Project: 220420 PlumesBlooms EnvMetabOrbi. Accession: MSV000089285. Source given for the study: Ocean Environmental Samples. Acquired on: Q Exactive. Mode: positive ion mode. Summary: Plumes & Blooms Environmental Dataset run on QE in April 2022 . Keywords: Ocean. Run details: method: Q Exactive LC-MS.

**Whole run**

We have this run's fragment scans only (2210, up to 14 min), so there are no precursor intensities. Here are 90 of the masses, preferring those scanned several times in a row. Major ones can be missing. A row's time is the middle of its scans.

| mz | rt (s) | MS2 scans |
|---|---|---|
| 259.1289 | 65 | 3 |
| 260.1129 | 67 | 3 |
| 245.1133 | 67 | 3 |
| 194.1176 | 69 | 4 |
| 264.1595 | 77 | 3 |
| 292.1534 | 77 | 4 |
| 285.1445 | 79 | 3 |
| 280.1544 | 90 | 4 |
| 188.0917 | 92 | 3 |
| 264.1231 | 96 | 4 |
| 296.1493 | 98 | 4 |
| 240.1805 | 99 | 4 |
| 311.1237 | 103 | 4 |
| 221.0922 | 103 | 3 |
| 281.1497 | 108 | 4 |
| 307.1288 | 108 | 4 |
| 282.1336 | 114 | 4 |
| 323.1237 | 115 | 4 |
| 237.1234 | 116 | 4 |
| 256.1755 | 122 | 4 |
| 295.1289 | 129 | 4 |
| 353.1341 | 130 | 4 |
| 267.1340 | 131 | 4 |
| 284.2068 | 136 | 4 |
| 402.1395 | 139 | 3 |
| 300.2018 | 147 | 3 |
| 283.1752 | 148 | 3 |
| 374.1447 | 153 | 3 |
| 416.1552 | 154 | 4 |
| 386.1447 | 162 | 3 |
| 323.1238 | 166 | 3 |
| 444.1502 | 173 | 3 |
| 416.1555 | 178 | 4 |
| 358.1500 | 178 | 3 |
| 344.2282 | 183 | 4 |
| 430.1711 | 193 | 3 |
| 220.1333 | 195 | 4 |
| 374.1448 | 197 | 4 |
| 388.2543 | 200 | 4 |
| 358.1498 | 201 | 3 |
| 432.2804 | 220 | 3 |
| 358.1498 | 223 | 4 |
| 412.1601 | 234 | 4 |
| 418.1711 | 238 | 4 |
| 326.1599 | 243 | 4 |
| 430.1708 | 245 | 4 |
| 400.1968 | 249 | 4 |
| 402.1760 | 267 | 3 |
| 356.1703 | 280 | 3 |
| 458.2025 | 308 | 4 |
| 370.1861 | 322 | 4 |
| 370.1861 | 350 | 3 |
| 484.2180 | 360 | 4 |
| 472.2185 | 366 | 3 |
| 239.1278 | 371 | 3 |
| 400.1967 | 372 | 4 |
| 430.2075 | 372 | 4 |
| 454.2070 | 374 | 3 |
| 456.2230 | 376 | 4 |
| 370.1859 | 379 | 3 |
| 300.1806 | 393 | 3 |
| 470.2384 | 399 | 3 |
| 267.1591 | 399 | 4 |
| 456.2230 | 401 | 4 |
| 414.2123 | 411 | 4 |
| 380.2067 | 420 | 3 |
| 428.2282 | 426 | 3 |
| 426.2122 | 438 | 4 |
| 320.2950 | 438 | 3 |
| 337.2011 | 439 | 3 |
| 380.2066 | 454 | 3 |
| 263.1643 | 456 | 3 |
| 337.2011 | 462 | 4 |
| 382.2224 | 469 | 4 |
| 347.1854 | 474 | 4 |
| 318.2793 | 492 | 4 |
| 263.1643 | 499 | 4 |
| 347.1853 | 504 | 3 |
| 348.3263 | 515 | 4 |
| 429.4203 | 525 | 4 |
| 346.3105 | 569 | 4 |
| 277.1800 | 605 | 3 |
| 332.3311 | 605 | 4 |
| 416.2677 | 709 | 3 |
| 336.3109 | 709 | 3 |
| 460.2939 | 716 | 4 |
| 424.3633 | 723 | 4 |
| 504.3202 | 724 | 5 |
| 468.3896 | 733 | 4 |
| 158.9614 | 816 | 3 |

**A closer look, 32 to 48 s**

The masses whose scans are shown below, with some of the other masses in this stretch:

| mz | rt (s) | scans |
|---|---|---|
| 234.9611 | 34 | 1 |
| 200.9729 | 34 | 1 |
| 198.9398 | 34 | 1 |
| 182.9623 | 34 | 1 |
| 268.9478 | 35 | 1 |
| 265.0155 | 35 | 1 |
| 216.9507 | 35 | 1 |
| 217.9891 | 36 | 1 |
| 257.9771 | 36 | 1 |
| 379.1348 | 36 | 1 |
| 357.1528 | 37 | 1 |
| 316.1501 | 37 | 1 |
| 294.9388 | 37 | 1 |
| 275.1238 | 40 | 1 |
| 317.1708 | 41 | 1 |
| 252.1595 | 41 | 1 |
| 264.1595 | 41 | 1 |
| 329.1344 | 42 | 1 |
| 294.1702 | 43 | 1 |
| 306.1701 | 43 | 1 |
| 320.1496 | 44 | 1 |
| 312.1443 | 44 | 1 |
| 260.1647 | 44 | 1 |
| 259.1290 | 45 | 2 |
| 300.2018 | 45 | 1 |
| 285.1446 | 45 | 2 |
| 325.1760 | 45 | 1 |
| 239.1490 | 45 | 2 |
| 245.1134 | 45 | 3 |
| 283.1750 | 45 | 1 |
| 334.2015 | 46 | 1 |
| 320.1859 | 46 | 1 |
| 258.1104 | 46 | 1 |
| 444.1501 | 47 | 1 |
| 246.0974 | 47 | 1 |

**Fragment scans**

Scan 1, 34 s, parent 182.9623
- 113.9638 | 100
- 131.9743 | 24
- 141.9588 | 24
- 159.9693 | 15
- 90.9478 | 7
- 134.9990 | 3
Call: Reads as inorganic or metal-containing ion.

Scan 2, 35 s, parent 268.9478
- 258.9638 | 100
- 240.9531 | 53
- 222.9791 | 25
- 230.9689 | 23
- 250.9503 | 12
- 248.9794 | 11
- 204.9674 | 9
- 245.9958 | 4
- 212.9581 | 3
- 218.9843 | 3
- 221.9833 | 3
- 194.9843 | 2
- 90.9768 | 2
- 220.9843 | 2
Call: Reads as inorganic or metal-containing ion.

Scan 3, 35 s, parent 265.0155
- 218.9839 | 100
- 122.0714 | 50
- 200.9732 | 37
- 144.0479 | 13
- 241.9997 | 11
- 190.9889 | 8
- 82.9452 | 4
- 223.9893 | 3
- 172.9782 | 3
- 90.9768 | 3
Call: Reads as metal adduct ion.

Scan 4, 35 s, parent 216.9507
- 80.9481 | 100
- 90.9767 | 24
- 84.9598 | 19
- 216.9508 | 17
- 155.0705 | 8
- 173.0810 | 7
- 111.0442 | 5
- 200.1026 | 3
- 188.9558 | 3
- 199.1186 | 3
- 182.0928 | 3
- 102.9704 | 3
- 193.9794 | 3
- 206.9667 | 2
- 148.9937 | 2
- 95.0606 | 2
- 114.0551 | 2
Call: Reads as inorganic or metal-containing ion.

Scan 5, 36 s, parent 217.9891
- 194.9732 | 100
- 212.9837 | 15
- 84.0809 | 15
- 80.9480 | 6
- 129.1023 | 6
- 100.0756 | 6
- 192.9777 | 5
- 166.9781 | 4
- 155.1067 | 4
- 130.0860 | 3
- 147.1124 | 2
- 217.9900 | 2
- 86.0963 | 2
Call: Reads as inorganic or metal-containing ion. This scan alone may not settle the call.

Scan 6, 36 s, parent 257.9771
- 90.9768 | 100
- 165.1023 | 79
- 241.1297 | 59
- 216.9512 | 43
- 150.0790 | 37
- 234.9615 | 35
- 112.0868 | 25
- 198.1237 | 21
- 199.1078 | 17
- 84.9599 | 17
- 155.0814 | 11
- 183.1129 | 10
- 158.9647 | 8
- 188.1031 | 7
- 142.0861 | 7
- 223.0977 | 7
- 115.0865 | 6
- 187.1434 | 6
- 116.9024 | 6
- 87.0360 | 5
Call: Reads as inorganic or metal-containing ion. This scan alone may not settle the call.

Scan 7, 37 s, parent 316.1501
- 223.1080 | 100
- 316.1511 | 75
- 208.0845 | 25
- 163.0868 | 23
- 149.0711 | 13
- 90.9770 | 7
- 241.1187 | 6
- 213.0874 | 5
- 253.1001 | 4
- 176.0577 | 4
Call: Tentative composition C13H22N3O6+. Another ion of the same compound would help confirm this.
Fragment ions:
- 149.0711 C8H9N2O+
- 163.0868 C9H11N2O+
- 208.0845 C10H12N2O3+•
- 213.0874 C9H13N2O4+
- 223.1080 C11H15N2O3+ (C2H7NO3 lost)
- 241.1187 C11H17N2O4+ (C2H5NO2 lost)
- 316.1511 C13H22N3O6+ (precursor)

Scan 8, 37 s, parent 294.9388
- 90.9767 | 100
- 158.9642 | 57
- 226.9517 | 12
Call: Reads as salt cluster ion.

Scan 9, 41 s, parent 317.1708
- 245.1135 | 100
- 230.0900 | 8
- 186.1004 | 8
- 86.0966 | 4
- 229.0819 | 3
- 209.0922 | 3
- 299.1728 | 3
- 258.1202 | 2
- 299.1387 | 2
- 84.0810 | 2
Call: C14H25N2O6+; most likely C14H24N2O6 as [M+H]+. No structure assigned. Class: Carboxylic acids and derivatives.
Fragment ions:
- 245.1135 C10H17N2O5+ (C4H8O lost)

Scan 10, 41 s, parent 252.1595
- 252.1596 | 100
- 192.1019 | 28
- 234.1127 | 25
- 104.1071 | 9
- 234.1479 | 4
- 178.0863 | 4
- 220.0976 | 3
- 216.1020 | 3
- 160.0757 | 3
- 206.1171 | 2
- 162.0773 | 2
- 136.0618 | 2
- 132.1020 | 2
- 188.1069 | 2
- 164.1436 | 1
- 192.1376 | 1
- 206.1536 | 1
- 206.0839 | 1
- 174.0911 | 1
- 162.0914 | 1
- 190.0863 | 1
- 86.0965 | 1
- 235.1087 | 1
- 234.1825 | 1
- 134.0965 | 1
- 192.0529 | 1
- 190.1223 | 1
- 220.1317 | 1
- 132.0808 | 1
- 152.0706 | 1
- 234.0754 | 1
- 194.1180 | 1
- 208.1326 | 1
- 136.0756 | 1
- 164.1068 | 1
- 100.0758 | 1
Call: C14H22NO3+; most likely C14H21NO3 as [M+H]+. No structure assigned.
Fragment ions:
- 104.1071 C5H14NO+
- 132.1020 C6H14NO2+
- 162.0914 C10H12NO+ (C4H10O2 lost)
- 164.1436 C11H18N+ (C3H4O3 lost)
- 174.0911 C11H12NO+
- 178.0863 C10H12NO2+ (C4H10O lost)
- 188.1069 C12H14NO+
- 190.0863 C11H12NO2+
- 192.1019 C11H14NO2+ (C3H8O lost)
- 192.1376 C12H18NO+ (C2H4O2 lost)
- 206.1171 C12H16NO2+ (C2H6O lost)
- 206.1536 C13H20NO+ (CH2O2 lost)
- 252.1596 C14H22NO3+ (precursor)

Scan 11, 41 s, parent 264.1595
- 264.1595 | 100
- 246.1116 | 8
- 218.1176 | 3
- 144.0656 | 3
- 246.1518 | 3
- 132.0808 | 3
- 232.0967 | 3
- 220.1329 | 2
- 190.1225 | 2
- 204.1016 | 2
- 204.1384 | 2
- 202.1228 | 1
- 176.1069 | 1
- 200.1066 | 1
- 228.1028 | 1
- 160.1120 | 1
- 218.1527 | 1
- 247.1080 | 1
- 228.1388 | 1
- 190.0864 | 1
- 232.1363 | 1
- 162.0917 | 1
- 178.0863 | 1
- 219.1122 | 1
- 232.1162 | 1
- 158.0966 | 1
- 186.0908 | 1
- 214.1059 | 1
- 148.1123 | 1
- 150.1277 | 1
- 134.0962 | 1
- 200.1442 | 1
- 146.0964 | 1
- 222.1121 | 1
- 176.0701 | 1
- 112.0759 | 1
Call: The ion is C15H22NO3+.
Fragment ions:
- 112.0759 C6H10NO+
- 132.0808 C9H10N+
- 134.0962 C9H12N+
- 144.0656 C6H10NO3+
- 146.0964 C10H12N+
- 148.1123 C10H14N+
- 150.1277 C10H16N+
- 158.0966 C11H12N+
- 160.1120 C11H14N+
- 162.0917 C10H12NO+
- 176.0701 C10H10NO2+ (C5H12O lost)
- 176.1069 C11H14NO+ (C4H8O2 lost)
- 178.0863 C10H12NO2+ (C5H10O lost)
- 186.0908 C12H12NO+
- 190.0864 C11H12NO2+ (C4H10O lost)
- 190.1225 C12H16NO+ (C3H6O2 lost)
- 200.1066 C13H14NO+
- 200.1442 C14H18N+ (CH2O2 + H2O lost)
- 202.1228 C13H16NO+ (C2H6O2 lost)
- 204.1016 C12H14NO2+ (C3H8O lost)
- 204.1384 C13H18NO+ (C2H4O2 lost)
- 218.1176 C13H16NO2+ (C2H6O lost)
- 220.1329 C13H18NO2+ (C2H4O lost)
- 222.1121 C12H16NO3+ (C3H6 lost)
- 228.1388 C15H18NO+ (2 H2O lost)
- 264.1595 C15H22NO3+ (precursor)

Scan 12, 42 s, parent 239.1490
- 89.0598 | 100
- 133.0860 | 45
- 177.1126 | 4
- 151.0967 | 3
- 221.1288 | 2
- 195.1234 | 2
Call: [M+H]+ of C10H22O6, probably pentaethylene glycol, OCCOCCOCCOCCOCCO. Class: Organooxygen compounds.
Fragment ions:
- 89.0598 C4H9O2+
- 133.0860 C6H13O3+
Candidates for C10H22O6 [M+H]+, with the chance of each:
- pentaethylene glycol, OCCOCCOCCOCCOCCO (90%)
- none of these (10%)

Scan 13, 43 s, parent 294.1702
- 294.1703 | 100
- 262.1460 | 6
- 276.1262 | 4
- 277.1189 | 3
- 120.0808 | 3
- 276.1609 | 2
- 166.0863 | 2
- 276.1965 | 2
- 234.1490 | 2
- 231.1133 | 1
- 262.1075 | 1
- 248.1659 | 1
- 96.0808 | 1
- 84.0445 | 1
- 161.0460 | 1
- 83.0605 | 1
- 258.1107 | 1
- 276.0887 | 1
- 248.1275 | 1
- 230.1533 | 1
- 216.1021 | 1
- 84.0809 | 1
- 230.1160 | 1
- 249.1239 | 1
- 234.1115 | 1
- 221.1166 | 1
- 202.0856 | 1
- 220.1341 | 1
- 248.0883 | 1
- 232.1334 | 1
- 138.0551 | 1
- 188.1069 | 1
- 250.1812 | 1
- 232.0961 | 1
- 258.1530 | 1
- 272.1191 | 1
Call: Tentative composition C16H24NO4+.

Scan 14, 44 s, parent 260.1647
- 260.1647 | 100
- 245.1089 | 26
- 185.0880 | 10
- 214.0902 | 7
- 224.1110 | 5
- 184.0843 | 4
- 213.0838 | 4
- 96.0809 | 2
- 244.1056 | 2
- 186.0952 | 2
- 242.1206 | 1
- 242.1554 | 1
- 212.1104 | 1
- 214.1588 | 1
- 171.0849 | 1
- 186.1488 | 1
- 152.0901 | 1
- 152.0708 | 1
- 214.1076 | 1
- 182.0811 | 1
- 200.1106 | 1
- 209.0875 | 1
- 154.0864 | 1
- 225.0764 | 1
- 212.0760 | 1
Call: Tentative composition C16H22NO2+. Another ion of the same compound would help confirm this.

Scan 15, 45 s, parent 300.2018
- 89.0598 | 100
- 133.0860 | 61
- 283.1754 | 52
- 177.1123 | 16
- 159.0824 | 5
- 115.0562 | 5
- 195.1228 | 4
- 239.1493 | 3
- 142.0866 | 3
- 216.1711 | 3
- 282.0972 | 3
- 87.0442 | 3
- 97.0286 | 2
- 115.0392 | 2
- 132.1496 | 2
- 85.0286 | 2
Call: [M+NH4]+ of C12H26O7: Hexaethylene glycol, OCCOCCOCCOCCOCCOCCO. Class: Organooxygen compounds.
Fragment ions:
- 89.0598 C4H9O2+
- 133.0860 C6H13O3+
- 283.1754 C12H27O7+ (NH3 lost)
Candidates for C12H26O7 [M+NH4]+, with the chance of each:
- Hexaethylene glycol, OCCOCCOCCOCCOCCOCCO (93%)
- none of these (7%)

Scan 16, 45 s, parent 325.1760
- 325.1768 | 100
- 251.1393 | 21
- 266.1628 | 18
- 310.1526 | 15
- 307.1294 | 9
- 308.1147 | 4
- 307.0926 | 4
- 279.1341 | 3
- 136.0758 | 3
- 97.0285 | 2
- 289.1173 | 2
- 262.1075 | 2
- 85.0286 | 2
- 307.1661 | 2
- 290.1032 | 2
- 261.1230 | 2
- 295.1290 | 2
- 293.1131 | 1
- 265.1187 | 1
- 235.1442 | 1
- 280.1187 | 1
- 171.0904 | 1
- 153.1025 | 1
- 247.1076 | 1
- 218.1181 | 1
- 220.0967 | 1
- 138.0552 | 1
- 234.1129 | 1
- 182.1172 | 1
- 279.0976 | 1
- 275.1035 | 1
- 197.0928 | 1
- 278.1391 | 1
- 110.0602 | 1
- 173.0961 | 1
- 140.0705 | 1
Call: Tentative composition C16H25N2O5+.
Fragment ions:
- 85.0286 C4H5O2+
- 97.0285 C5H5O2+
- 136.0758 C8H10NO+
- 138.0552 C7H8NO2+
- 153.1025 C8H13N2O+
- 182.1172 C10H16NO2+
- 197.0928 C9H13N2O3+
- 218.1181 C13H16NO2+
- 220.0967 C12H14NO3+
- 234.1129 C13H16NO3+ (C3H9NO2 lost)
- 235.1442 C13H19N2O2+ (C3H6O3 lost)
- 247.1076 C13H15N2O3+
- 251.1393 C13H19N2O3+ (C3H6O2 lost)
- 261.1230 C14H17N2O3+
- 262.1075 C14H16NO4+
- 265.1187 C13H17N2O4+ (C3H8O lost)
- 266.1628 C14H22N2O3+•
- 278.1391 C15H20NO4+ (CH5NO lost)
- 279.1341 C14H19N2O4+ (C2H6O lost)
- 280.1187 C14H18NO5+ (C2H7N lost)
- 295.1290 C14H19N2O5+ (C2H6 lost)
- 307.1661 C16H23N2O4+ (H2O lost)
- 310.1526 C15H22N2O5+•
- 325.1768 C16H25N2O5+ (precursor)

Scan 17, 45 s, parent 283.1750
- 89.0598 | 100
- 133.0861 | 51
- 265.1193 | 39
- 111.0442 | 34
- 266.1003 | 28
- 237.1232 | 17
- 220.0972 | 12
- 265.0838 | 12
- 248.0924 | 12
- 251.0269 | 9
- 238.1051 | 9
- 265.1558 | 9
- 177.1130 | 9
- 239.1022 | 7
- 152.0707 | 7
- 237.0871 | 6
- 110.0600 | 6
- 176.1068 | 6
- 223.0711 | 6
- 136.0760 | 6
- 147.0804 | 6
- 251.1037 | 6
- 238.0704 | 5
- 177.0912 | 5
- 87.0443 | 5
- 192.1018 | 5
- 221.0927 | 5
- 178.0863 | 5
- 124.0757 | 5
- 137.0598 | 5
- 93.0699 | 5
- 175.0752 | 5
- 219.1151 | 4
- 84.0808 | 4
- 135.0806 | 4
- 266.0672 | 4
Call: Appears at about the same time as scan 15, and together they fit one molecule, C12H26O7, as [M+NH4]+ there and [M+H]+ here. Without that clue: By mass alone: 152.0707 C8H10NO2+, 136.0760 C8H10NO+, 133.0861 C6H13O3+, 110.0600 C6H8NO+, 89.0598 C4H9O2+.

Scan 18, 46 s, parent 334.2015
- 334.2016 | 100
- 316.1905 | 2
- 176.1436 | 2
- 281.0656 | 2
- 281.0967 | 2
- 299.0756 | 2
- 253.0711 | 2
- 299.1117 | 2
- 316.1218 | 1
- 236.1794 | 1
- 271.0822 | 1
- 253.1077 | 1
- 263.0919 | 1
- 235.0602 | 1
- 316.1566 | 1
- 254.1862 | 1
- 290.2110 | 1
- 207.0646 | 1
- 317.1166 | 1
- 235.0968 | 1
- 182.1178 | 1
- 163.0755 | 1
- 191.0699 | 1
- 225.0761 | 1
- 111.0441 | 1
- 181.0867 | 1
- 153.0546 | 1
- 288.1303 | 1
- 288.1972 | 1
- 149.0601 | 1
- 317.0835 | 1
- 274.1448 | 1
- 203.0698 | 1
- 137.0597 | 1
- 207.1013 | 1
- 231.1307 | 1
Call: Tentative composition C19H28NO4+.

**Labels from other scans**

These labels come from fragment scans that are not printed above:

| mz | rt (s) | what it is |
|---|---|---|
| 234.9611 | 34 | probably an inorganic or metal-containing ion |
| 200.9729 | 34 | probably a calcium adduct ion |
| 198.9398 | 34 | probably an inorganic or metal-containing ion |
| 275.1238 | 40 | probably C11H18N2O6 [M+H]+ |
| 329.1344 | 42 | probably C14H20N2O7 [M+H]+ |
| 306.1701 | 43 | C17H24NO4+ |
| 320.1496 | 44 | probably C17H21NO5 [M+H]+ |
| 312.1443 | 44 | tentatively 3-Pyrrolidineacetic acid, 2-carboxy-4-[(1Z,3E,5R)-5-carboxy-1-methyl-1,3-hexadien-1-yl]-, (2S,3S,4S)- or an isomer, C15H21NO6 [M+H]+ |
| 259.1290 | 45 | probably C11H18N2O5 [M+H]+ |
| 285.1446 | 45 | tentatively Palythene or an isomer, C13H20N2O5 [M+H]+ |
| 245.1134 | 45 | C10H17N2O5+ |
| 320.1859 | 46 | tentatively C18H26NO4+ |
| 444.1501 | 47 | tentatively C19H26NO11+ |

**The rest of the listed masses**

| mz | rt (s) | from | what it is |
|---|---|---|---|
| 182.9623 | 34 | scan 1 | probably an inorganic or metal-containing ion |
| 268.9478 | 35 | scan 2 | probably an inorganic or metal-containing ion |
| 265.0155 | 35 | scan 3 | probably a metal adduct ion |
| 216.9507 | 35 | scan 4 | probably an inorganic or metal-containing ion |
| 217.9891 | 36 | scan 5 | probably an inorganic or metal-containing ion |
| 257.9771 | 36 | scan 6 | probably an inorganic or metal-containing ion |
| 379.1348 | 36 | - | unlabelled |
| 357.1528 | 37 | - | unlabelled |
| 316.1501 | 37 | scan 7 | tentatively C13H22N3O6+ |
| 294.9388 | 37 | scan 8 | probably a salt cluster ion |
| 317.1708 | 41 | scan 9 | probably C14H24N2O6 [M+H]+ |
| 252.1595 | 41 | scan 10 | probably C14H21NO3 [M+H]+ |
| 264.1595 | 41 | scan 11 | C15H22NO3+ |
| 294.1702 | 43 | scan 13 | tentatively C16H24NO4+ |
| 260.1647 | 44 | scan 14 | tentatively C16H22NO2+ |
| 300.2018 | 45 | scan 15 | Hexaethylene glycol, C12H26O7 [M+NH4]+, usually a lab contaminant |
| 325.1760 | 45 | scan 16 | tentatively C16H25N2O5+ |
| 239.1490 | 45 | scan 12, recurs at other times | likely pentaethylene glycol, C10H22O6 [M+H]+, usually a lab contaminant (perhaps background, or a peak's tail) |
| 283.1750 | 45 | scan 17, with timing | probably [M+H]+ of the molecule that gives 300.2018 (Hexaethylene glycol), usually a lab contaminant |
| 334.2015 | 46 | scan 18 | tentatively C19H28NO4+ |
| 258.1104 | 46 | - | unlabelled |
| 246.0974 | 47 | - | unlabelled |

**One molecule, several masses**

- At 45 s, 2 masses probably come from one molecule, Hexaethylene glycol (C12H26O7), usually a lab contaminant: 300.2018 [M+NH4]+ and 283.1750 [M+H]+.